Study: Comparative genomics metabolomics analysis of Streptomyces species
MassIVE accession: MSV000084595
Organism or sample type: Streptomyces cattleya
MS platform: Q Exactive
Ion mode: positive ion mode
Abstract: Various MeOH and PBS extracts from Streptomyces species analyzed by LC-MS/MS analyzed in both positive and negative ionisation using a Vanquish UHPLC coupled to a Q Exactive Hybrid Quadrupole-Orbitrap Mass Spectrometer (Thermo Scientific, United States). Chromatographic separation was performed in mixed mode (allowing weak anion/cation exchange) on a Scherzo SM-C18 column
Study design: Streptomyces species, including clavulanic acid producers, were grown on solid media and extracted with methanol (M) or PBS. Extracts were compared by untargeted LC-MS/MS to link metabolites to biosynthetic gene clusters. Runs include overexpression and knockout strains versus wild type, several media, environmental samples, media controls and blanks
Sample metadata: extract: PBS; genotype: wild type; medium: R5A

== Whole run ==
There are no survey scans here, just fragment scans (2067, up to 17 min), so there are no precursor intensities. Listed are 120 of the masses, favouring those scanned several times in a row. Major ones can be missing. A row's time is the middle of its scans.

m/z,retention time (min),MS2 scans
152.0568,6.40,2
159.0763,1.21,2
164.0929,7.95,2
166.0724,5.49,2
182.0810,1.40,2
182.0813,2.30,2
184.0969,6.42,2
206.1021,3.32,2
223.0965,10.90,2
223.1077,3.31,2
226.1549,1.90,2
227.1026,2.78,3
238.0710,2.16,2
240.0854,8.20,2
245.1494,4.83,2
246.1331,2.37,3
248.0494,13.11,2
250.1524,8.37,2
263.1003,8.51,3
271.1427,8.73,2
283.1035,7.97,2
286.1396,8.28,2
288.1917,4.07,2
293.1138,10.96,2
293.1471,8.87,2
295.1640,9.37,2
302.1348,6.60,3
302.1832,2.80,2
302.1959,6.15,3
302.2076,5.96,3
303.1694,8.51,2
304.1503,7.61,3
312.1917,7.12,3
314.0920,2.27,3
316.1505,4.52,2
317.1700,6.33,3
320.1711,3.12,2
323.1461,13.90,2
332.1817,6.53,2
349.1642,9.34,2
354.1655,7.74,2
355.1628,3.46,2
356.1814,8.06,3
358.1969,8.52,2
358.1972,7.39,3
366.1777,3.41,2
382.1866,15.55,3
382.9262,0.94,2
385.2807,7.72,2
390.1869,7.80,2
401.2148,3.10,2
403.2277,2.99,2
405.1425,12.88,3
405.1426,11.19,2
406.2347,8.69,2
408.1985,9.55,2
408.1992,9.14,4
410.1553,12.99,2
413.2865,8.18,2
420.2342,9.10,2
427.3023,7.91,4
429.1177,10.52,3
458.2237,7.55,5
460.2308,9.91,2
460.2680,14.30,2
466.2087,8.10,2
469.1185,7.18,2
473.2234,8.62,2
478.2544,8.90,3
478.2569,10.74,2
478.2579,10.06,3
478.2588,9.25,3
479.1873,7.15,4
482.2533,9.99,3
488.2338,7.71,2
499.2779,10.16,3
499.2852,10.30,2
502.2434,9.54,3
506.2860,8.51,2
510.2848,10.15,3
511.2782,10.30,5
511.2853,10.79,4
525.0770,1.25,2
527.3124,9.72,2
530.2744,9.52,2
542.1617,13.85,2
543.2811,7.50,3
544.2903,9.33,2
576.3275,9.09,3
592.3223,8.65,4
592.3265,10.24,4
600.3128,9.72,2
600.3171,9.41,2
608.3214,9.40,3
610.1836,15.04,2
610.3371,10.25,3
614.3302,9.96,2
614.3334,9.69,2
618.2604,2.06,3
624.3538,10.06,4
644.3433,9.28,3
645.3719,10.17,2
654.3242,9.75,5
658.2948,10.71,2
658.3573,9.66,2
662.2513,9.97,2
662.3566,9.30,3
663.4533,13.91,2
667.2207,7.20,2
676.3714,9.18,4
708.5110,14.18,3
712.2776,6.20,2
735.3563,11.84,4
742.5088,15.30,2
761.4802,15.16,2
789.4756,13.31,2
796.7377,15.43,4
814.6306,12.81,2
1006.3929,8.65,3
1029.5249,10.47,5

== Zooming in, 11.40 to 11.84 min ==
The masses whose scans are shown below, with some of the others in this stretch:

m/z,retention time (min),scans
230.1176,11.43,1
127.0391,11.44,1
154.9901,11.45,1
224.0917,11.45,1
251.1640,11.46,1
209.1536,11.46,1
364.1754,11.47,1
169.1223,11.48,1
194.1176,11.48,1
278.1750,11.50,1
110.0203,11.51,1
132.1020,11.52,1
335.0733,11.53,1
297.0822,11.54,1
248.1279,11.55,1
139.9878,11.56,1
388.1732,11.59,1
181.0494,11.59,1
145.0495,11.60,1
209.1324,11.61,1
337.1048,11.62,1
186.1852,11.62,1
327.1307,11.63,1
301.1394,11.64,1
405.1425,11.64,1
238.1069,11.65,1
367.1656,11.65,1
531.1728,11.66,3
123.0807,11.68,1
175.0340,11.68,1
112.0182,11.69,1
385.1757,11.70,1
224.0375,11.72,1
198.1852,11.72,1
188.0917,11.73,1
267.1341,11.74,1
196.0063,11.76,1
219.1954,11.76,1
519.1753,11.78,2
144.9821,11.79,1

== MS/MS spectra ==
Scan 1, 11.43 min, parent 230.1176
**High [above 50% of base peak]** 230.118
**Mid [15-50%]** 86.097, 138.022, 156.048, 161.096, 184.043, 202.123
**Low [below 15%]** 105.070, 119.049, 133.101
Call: Ion formula probably C14H16NO2+. The call may need more than this one scan. (p = 0.73).
Peak formulas, by exact mass:
105.070 C8H9+ (loss of C6H7NO2)
119.049 C8H7O+ (loss of C6H9NO)
133.101 C10H13+ (loss of C4H3NO2)
161.096 C11H13O+ (loss of C3H3NO)
202.123 C13H16NO+ (loss of CO)
230.118 precursor

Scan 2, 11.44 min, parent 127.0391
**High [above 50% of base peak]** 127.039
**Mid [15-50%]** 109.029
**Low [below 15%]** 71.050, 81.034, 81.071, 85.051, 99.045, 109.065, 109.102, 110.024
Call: Ion formula C6H7O3+; adduct and structure open. (p = 1.00). Class: Phenols.
Peak formulas, by exact mass:
71.050 C4H7O+ (loss of C2O2)
81.034 C5H5O+ (loss of CH2O2)
99.045 C5H7O2+ (loss of CO)
109.029 C6H5O2+ (loss of H2O)
127.039 precursor

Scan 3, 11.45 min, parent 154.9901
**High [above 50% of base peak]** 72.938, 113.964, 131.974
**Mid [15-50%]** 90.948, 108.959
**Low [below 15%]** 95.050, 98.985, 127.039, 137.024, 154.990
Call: Likely inorganic or metal-containing ion. (p = 0.80)

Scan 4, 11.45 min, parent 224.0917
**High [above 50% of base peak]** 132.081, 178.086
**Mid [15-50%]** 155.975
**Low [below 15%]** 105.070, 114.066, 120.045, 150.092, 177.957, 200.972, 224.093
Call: Ion C11H14NO4+, likely [M+H]+ of C11H13NO4; structure open. (p = 0.94). Class: Carboxylic acids and derivatives.
Peak formulas, by exact mass:
105.070 C8H9+ (loss of C3H5NO4)
120.045 C7H6NO+ (loss of C4H8O3)
132.081 C9H10N+ (loss of C2H4O4)
150.092 C9H12NO+ (loss of C2H2O3)
178.086 C10H12NO2+ (loss of CH2O2)
224.093 precursor
Ranked candidates for C11H13NO4 [M+H]+:
36% 2-(carboxymethylamino)-3-phenylpropanoic acid, O=C(O)CNC(Cc1ccccc1)C(=O)O
64% none of these

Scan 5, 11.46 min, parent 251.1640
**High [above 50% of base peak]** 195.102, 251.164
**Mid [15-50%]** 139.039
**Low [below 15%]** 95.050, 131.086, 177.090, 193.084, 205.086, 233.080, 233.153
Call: Ion formula C15H23O3+; adduct and structure open. (p = 1.00). Class: Benzene and substituted derivatives.
Peak formulas, by exact mass:
95.050 C6H7O+ (loss of C9H16O2)
139.039 C7H7O3+ (loss of C8H16)
195.102 C11H15O3+ (loss of C4H8)
251.164 precursor

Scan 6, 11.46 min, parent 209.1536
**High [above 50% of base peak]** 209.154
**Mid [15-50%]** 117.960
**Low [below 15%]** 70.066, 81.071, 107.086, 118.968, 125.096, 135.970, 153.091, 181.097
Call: Mass differences fit C4H8 to 153.091. Small ions: 125.096 C8H13O+, 107.086 C8H11+, 81.071 C6H9+. No formula scored well. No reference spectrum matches.

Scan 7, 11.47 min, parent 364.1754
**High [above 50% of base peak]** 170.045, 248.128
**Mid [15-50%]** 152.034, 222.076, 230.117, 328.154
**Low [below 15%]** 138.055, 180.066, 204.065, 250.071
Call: Ion C19H26NO6+, likely [M+H]+ of C19H25NO6; structure open. (p = 0.96).
Peak formulas, by exact mass:
138.055 C7H8NO2+
152.034 C7H6NO3+
170.045 C7H8NO4+ (loss of C12H18O2)
180.066 C9H10NO3+ (loss of C10H16O3)
204.065 C11H10NO3+ (loss of C8H16O3)
222.076 C11H12NO4+ (loss of C8H14O2)
230.117 C14H16NO2+ (loss of C5H10O4)
248.128 C14H18NO3+ (loss of C5H8O3)
250.071 C12H12NO5+ (loss of C7H14O)
328.154 C19H22NO4+ (loss of 2 H2O)

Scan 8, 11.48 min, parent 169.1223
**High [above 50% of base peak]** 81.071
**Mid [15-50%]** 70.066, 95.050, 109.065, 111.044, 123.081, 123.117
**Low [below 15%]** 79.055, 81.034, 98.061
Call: Level 4: C10H17O2+.
Peak formulas, by exact mass:
79.055 C6H7+ (loss of C4H10O2)
81.034 C5H5O+ (loss of C5H12O)
81.071 C6H9+ (loss of C4H8O2)
95.050 C6H7O+ (loss of C4H10O)
109.065 C7H9O+ (loss of C3H8O)
111.044 C6H7O2+ (loss of C4H10)
123.081 C8H11O+ (loss of C2H6O)
123.117 C9H15+ (loss of CH2O2)

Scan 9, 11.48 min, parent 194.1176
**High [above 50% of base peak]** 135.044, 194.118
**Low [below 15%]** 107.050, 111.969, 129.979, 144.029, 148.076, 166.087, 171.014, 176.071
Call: [M]+ of C11H16NO2; a weak lead is (4-carboxyphenyl)methyl-trimethylazanium, C[N+](C)(C)Cc1ccc(C(=O)O)cc1 or something close to it. (p = 0.52).
Peak formulas, by exact mass:
107.050 C7H7O+ (loss of C4H9NO)
135.044 C8H7O2+ (loss of C3H9N)
194.118 precursor
Ranked candidates for C11H16NO2 [M]+:
49% (4-carboxyphenyl)methyl-trimethylazanium, C[N+](C)(C)Cc1ccc(C(=O)O)cc1
6% (3-carboxyphenyl)methyl-trimethylazanium, C[N+](C)(C)Cc1cccc(C(=O)O)c1
45% none of these

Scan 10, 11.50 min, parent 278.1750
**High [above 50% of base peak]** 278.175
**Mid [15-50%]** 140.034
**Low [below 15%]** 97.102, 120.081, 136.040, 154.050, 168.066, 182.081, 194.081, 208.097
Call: C16H23NO3, seen as [M+H]+. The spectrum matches 2-hydroxy-6,6a,8,10-tetramethyl-6,7,8,9,10,10a-hexahydroisochromeno[4,3-c]pyridin-1-one, CC1CC(C)C2c3c(ccn(O)c3=O)OC(C)C2(C)C1 (MSI level 2). Regioisomers cannot be ruled out by MS2. Class: Organoheterocyclic compounds / Benzopyrans.
Peak formulas, by exact mass:
136.040 C7H6NO2+ (loss of C9H18O)
140.034 C6H6NO3+ (loss of C10H18)
154.050 C7H8NO3+ (loss of C9H16)
168.066 C8H10NO3+ (loss of C8H14)
182.081 C9H12NO3+ (loss of C7H12)
194.081 C10H12NO3+ (loss of C6H12)
208.097 C11H14NO3+ (loss of C5H10)
278.175 precursor

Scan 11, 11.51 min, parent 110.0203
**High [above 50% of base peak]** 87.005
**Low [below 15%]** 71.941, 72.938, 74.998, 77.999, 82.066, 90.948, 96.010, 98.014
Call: Likely inorganic or metal-containing ion. This scan alone may not settle the call. (p = 0.90)

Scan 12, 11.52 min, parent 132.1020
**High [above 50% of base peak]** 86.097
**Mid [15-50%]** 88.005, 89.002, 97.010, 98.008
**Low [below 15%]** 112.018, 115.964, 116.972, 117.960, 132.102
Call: Ion C6H14NO2+, likely [M+H]+ of C6H13NO2; structure open. Some main peaks are unassigned, so the spectrum may be mixed.

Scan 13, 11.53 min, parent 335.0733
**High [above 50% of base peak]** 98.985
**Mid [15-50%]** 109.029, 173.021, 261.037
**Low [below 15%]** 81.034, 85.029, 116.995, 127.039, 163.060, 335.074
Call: Ion C9H20O11P+, likely [M+H]+ of C9H19O11P; structure open. (p = 1.00).
Peak formulas, by exact mass:
81.034 C5H5O+
98.985 H4O4P+
109.029 C6H5O2+
127.039 C6H7O3+
163.060 C6H11O5+ (loss of C3H9O6P)
173.021 C3H10O6P+ (loss of C6H10O5)
261.037 C6H14O9P+ (loss of C3H6O2)
335.074 precursor
Ranked candidates for C9H19O11P [M+H]+:
38% Glycerylphosphoinositol, O=P(O)(OCC(O)CO)OC1C(O)C(O)C(O)C(O)C1O
4% O=P(O)(OCC(O)CO)OC1OC(CO)C(O)C(O)C1O
3% O=P(O)(OC(CO)CO)OC1C(O)C(O)C(O)C(O)C1O (in silico)
55% none of these

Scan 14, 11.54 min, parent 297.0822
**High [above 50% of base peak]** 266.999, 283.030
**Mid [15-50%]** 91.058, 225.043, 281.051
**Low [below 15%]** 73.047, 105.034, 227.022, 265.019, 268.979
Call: Likely iron adduct ion: FeC10H25O4S+. (p = 0.68)

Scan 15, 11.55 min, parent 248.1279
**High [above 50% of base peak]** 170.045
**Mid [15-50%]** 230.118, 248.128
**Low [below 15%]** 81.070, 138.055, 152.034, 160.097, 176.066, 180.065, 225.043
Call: Ion formula C14H18NO3+; adduct and structure open. Some main peaks are unassigned, so the spectrum may be mixed.

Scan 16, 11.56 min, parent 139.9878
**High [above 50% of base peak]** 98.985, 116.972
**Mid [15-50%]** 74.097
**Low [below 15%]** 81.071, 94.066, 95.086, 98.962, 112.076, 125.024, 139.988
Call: Likely inorganic or metal-containing ion. (p = 0.80)

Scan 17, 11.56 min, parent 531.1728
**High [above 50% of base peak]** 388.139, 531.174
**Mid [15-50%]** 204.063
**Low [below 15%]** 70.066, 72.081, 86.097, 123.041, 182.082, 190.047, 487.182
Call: Small ions: 86.097 C5H12N+, 70.066 C4H8N+. No formula scored well. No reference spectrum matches.

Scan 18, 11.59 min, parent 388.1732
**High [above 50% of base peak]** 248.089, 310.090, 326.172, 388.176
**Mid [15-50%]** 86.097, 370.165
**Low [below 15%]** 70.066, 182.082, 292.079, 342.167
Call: Ion formula probably C19H27NNaO6+. (p = 0.67).
Peak formulas, by exact mass:
70.066 C4H8N+
86.097 C5H12N+
182.082 C9H12NO3+
248.089 C11H15NNaO4+ (loss of C8H12O2)
292.079 C12H15NNaO6+ (loss of C7H12)
326.172 C18H25NNaO3+ (loss of CH2O3)
342.167 C18H25NNaO4+ (loss of CH2O2)
388.176 precursor
Ranked candidates for C19H27NO6 [M+Na]+:
13% Harzianic acid, CCCC=CC=CC(O)=C1C(=O)C(CC(O)(C(=O)O)C(C)C)N(C)C1=O
4% CCCC=CC=CC(O)=C1C(=O)NC(CC(O)(C(=O)O)C(C)CC)C1=O (in silico)
83% none of these

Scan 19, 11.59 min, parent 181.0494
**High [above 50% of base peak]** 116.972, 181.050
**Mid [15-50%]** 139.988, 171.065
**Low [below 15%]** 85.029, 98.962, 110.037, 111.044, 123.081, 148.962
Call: Ion formula C9H9O4+; adduct and structure open. Some main peaks are unassigned, so the spectrum may be mixed.

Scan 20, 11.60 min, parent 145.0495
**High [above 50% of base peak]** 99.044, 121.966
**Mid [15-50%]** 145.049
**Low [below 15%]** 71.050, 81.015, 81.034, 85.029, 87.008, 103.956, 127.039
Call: Ion formula C6H9O4+; adduct and structure open. Some main peaks are unassigned, so the spectrum may be mixed.

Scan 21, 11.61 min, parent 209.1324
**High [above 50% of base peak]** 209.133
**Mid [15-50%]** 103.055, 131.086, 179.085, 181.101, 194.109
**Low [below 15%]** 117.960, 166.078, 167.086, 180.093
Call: Ion formula C16H17+; adduct and structure open. (p = 1.00).
Peak formulas, by exact mass:
103.055 C8H7+ (loss of C8H10)
131.086 C10H11+ (loss of C6H6)
166.078 C13H10+•
167.086 C13H11+ (loss of C3H6)
179.085 C14H11+ (loss of C2H6)
180.093 C14H12+•
181.101 C14H13+ (loss of C2H4)
194.109 C15H14+•
209.133 precursor

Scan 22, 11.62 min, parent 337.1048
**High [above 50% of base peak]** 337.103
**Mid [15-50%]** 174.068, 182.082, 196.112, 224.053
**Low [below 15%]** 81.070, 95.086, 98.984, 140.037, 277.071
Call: Small ions: 95.086 C7H11+, 81.070 C6H9+. No formula scored well. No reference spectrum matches.

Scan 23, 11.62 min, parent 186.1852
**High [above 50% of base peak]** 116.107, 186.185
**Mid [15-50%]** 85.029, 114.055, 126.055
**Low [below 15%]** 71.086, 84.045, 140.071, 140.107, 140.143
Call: Ion C11H24NO+, likely [M+H]+ of C11H23NO; structure open.

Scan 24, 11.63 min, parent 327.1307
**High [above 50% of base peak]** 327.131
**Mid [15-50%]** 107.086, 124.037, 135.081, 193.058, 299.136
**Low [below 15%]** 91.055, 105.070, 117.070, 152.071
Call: Mass differences fit CO to 299.136. Small ions: 152.071 C8H10NO2+, 135.081 C9H11O+, 117.070 C9H9+, 107.086 C8H11+, 105.070 C8H9+, 91.055 C7H7+. No formula scored well. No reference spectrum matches.

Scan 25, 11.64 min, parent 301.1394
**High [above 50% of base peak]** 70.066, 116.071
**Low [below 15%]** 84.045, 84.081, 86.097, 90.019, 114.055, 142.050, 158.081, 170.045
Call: Ion C13H21N2O6+, likely [M+H]+ of C13H20N2O6; structure open. (p = 0.98). Class: Carboxylic acids and derivatives.
Peak formulas, by exact mass:
70.066 C4H8N+
90.019 C2H4NO3+
116.071 C5H10NO2+ (loss of C8H11NO4)
142.050 C6H8NO3+ (loss of C7H13NO3)
158.081 C7H12NO3+ (loss of C6H9NO3)
Ranked candidates for C13H20N2O6 [M+H]+:
7% CCC(C)C(NC(=O)C(=O)O)C(=O)N1CCCC1C(=O)O (in silico)
4% CC(C)CC(NC(=O)C(=O)O)C(=O)N1CCCC1C(=O)O (in silico)
89% none of these

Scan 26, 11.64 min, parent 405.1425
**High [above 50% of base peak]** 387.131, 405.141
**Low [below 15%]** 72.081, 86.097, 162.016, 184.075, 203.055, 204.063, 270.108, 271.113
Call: Ion C21H22N2NaO5+, likely [M+Na]+ of C21H22N2O5; structure open. (p = 0.72).
Peak formulas, by exact mass:
72.081 C4H10N+
86.097 C5H12N+
162.016 C6H5NNaO3+
184.075 C12H10NO+
203.055 C9H10NNaO3+•
204.063 C9H11NNaO3+
271.113 C20H15O+
387.131 C21H20N2NaO4+ (loss of H2O)
405.141 precursor

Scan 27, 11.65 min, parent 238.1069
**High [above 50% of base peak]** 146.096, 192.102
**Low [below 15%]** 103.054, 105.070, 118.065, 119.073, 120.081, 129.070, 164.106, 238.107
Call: Ion C12H16NO4+, likely [M+H]+ of C12H15NO4; structure open. (p = 0.99). Class: Carboxylic acids and derivatives.
Peak formulas, by exact mass:
105.070 C8H9+ (loss of C4H7NO4)
118.065 C8H8N+ (loss of C4H8O4)
120.081 C8H10N+ (loss of C4H6O4)
146.096 C10H12N+ (loss of C2H4O4)
192.102 C11H14NO2+ (loss of CH2O2)
238.107 precursor

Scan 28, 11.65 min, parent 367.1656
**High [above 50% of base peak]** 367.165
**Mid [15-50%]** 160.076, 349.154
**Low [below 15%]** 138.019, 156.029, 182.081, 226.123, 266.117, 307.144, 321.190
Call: Ion C21H23N2O4+, likely [M+H]+ of C21H22N2O4; structure open. This scan alone may not settle the call. (p = 0.78).
Peak formulas, by exact mass:
138.019 C6H4NO3+
156.029 C6H6NO4+
160.076 C10H10NO+
182.081 C9H12NO3+ (loss of C12H11NO)
226.123 C15H16NO+ (loss of C6H7NO3)
266.117 C17H16NO2+ (loss of C4H7NO2)
307.144 C19H19N2O2+ (loss of C2H4O2)
367.165 precursor
Ranked candidates for C21H22N2O4 [M+H]+:
19% Speradine a, CC(=O)C1=C(O)C2C3C4C(=O)N(C)c5cccc(c54)CC3C(C)(C)N2C1=O
81% none of these

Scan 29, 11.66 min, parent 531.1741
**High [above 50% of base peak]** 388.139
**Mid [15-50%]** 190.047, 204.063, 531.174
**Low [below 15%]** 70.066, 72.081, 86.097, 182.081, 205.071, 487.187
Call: Level 4: C22H23FN8O7 | [M+H]+.
Peak formulas, by exact mass:
70.066 C4H8N+
72.081 C4H10N+
86.097 C5H12N+
487.187 C21H24FN8O5+ (loss of CO2)
531.174 precursor

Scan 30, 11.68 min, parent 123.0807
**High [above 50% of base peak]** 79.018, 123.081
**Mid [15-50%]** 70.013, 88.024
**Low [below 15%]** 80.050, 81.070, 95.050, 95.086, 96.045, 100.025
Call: Ion C8H11O+, likely [M+H]+ of C8H10O; structure open. (p = 0.96).
Peak formulas, by exact mass:
79.018 C5H3O+ (loss of C3H8)
81.070 C6H9+ (loss of C2H2O)
95.050 C6H7O+ (loss of C2H4)
95.086 C7H11+ (loss of CO)
123.081 precursor

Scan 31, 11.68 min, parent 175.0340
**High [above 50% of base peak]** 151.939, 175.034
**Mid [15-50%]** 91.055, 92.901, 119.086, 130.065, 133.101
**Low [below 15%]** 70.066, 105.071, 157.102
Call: No formula scored well. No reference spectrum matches.

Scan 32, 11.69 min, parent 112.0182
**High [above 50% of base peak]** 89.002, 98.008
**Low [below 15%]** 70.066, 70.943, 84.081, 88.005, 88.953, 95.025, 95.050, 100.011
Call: No formula scored well. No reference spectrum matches.

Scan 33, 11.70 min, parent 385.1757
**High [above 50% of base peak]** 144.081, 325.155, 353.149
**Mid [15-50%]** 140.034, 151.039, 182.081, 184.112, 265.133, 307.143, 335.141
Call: Ion C21H25N2O5+, likely [M+H]+ of C21H24N2O5; structure open. (p = 0.94).
Peak formulas, by exact mass:
140.034 C6H6NO3+
144.081 C10H10N+
151.039 C8H7O3+
182.081 C9H12NO3+
184.112 C13H14N+
265.133 C17H17N2O+ (loss of C4H8O4)
325.155 C19H21N2O3+ (loss of C2H4O2)
353.149 C20H21N2O4+ (loss of CH4O)

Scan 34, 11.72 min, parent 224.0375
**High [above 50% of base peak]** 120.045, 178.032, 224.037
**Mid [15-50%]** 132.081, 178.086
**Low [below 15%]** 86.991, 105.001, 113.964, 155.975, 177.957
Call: Likely Dihydroaeruginoic acid, O=C(O)C1CSC(c2ccccc2O)=N1 (C10H9NO3S, [M+H]+). (p = 0.89). Class: Carboxylic acids and derivatives.
Peak formulas, by exact mass:
86.991 C3H3OS+ (loss of C7H7NO2)
105.001 C3H5O2S+ (loss of C7H5NO)
113.964 C3NO2S+ (loss of C7H10O)
120.045 C7H6NO+ (loss of C3H4O2S)
132.081 C9H10N+ (loss of CO3S)
178.032 C9H8NOS+ (loss of CH2O2)
224.037 precursor
Ranked candidates for C10H9NO3S [M+H]+:
89% Dihydroaeruginoic acid, O=C(O)C1CSC(c2ccccc2O)=N1
11% none of these

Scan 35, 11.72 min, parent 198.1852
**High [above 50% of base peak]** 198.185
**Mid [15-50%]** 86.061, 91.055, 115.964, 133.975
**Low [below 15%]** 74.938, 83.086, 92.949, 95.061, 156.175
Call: Ion C12H24NO+, likely [M+H]+ of C12H23NO; structure open. This scan alone may not settle the call. (p = 0.86).
Peak formulas, by exact mass:
83.086 C6H11+ (loss of C6H13NO)
86.061 C4H8NO+ (loss of C8H16)
91.055 C7H7+
156.175 C10H22N+ (loss of C2H2O)
198.185 precursor

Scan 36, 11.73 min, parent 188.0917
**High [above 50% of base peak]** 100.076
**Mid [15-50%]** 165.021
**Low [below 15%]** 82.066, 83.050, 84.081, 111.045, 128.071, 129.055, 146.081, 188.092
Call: Ion formula C8H14NO4+; adduct and structure open. (p = 1.00).
Peak formulas, by exact mass:
82.066 C5H8N+ (loss of C3H6O4)
100.076 C5H10NO+ (loss of C3H4O3)
128.071 C6H10NO2+ (loss of C2H4O2)
129.055 C6H9O3+ (loss of C2H5NO)
146.081 C6H12NO3+ (loss of C2H2O)
188.092 precursor
Ranked candidates for C8H13NO4 [M+H]+:
10% 6-acetamido-2-oxohexanoic acid, CC(=O)NCCCCC(=O)C(=O)O
5% 2-acetamido-6-oxohexanoic acid, CC(=O)NC(CCCC=O)C(=O)O
85% none of these

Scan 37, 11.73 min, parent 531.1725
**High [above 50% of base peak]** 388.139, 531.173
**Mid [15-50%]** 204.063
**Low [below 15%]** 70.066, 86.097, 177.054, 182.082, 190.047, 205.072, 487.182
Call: Small ions: 86.097 C5H12N+, 70.066 C4H8N+. No formula scored well. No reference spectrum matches.

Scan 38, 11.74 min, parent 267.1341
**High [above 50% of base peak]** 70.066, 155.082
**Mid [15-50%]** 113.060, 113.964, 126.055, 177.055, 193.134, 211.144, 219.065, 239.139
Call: Ion formula probably C13H19N2O4+. (p = 0.70).
Peak formulas, by exact mass:
70.066 C4H8N+ (loss of C9H11NO4)
113.060 C6H9O2+ (loss of C7H10N2O2)
126.055 C6H8NO2+ (loss of C7H11NO2)
155.082 C7H11N2O2+ (loss of C6H8O2)
177.055 C10H9O3+ (loss of C3H10N2O)
193.134 C11H17N2O+ (loss of C2H2O3)
211.144 C11H19N2O2+ (loss of C2O2)
239.139 C12H19N2O3+ (loss of CO)

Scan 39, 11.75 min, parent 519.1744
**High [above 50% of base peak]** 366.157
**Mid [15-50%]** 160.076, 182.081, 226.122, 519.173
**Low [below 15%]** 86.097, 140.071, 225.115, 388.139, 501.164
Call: Formula C21H23FN8O7 ([M+H]+), rings plus double bonds: 14. No structure assigned.
Peak formulas, by exact mass:
86.097 C5H12N+
140.071 C7H10NO2+
160.076 C10H10NO+
182.081 C9H12NO3+
501.164 C21H22FN8O6+ (loss of H2O)
519.173 precursor

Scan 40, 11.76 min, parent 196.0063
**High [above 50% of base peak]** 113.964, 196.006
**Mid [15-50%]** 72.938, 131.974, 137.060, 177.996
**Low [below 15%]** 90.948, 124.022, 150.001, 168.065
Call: Ion C8H6NO3S+, likely [M+H]+ of C8H5NO3S; structure open. (p = 0.93).
Peak formulas, by exact mass:
113.964 C3NO2S+ (loss of C5H6O)
124.022 C6H6NS+ (loss of C2O3)
131.974 C3H2NO3S+ (loss of C5H4)
150.001 C7H4NOS+ (loss of CH2O2)
196.006 precursor

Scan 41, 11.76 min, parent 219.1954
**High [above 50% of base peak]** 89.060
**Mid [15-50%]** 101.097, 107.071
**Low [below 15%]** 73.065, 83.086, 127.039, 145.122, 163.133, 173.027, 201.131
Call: Likely 1-[2-(2-butoxyethoxy)ethoxy]butane, CCCCOCCOCCOCCCC (C12H26O3, [M+H]+). (p = 0.71). Class: Organooxygen compounds.
Peak formulas, by exact mass:
83.086 C6H11+
101.097 C6H13O+ (piece *CCOCCCC)
107.071 C4H11O3+ (loss of C8H16)
145.122 C8H17O2+ (piece *CCOCCOCCCC)
163.133 C8H19O3+ (piece *OCCOCCOCCCC)
Ranked candidates for C12H26O3 [M+H]+:
71% 1-[2-(2-butoxyethoxy)ethoxy]butane, CCCCOCCOCCOCCCC
29% none of these

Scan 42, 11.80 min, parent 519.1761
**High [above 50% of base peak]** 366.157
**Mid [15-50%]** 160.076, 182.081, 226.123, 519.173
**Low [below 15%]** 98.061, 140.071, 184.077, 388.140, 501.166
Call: Candidate ion formulas, none certain: C28H27N2O8+, score 0.74. If right, neutral C28H26N2O8, [M+H]+. Assuming C28H27N2O8+: assigned ions: 501.166 C28H25N2O7+, 388.140 C20H22NO7+, 226.123 C15H16NO+, 184.077 C12H10NO+, 182.081 C9H12NO3+, 160.076 C10H10NO+, 140.071 C7H10NO2+, 98.061 C5H8NO+. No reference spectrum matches.

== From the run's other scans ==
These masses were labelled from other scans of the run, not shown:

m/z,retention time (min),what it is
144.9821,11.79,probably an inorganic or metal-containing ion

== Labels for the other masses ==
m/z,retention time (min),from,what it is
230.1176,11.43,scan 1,tentatively C14H16NO2+
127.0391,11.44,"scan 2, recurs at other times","C6H7O3+ (perhaps background, or a peak's tail)"
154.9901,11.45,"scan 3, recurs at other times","probably an inorganic or metal-containing ion (perhaps background, or a peak's tail)"
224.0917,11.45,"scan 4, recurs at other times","probably C11H13NO4 [M+H]+ (perhaps background, or a peak's tail)"
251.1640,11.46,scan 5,C15H23O3+
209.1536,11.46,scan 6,unlabelled
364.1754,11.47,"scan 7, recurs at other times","probably C19H25NO6 [M+H]+ (perhaps background, or a peak's tail)"
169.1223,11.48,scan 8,C10H17O2+
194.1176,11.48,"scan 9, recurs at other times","tentatively (4-carboxyphenyl)methyl-trimethylazanium or an isomer, C11H16NO2 [M]+, usually a lab contaminant (perhaps background, or a peak's tail)"
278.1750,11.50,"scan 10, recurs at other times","putatively 2-hydroxy-6,6a,8,10-tetramethyl-6,7,8,9,10,10a-hexahydroisochromeno[4,3-c]pyridin-1-one, C16H23NO3 [M+H]+ (perhaps background, or a peak's tail)"
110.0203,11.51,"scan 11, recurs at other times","probably an inorganic or metal-containing ion (perhaps background, or a peak's tail)"
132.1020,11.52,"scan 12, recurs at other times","probably C6H13NO2 [M+H]+ (the spectrum may be mixed) (perhaps background, or a peak's tail)"
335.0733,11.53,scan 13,probably C9H19O11P [M+H]+
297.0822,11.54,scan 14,probably an iron adduct ion
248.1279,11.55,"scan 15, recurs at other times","probably C14H18NO3+ (the spectrum may be mixed) (perhaps background, or a peak's tail)"
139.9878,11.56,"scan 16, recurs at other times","probably an inorganic or metal-containing ion (perhaps background, or a peak's tail)"
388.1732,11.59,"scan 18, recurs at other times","tentatively C19H27NNaO6+ (perhaps background, or a peak's tail)"
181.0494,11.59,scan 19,probably C9H9O4+ (the spectrum may be mixed)
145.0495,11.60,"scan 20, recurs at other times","probably C6H9O4+ (the spectrum may be mixed) (perhaps background, or a peak's tail)"
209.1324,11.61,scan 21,C16H17+
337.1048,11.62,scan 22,unlabelled
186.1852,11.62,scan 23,probably C11H23NO [M+H]+
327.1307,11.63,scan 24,unlabelled
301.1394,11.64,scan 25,probably C13H20N2O6 [M+H]+
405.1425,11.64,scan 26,probably C21H22N2O5 [M+Na]+
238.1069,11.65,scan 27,probably C12H15NO4 [M+H]+
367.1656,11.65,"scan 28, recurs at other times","probably C21H22N2O4 [M+H]+ (perhaps background, or a peak's tail)"
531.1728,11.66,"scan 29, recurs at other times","probably C22H23FN8O7 [M+H]+ (perhaps background, or a peak's tail)"
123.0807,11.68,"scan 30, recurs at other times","probably C8H10O [M+H]+ (perhaps background, or a peak's tail)"
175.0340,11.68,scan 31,unlabelled
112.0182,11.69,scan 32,unlabelled
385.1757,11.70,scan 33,probably C21H24N2O5 [M+H]+
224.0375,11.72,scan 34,"likely Dihydroaeruginoic acid, C10H9NO3S [M+H]+"
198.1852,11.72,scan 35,probably C12H23NO [M+H]+
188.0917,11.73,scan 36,C8H14NO4+
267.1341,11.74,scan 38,tentatively C13H19N2O4+
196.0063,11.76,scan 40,probably C8H5NO3S [M+H]+
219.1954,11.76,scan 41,"likely 1-[2-(2-butoxyethoxy)ethoxy]butane, C12H26O3 [M+H]+, usually a lab contaminant"
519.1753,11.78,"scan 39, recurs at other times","probably C21H23FN8O7 [M+H]+ (perhaps background, or a peak's tail)"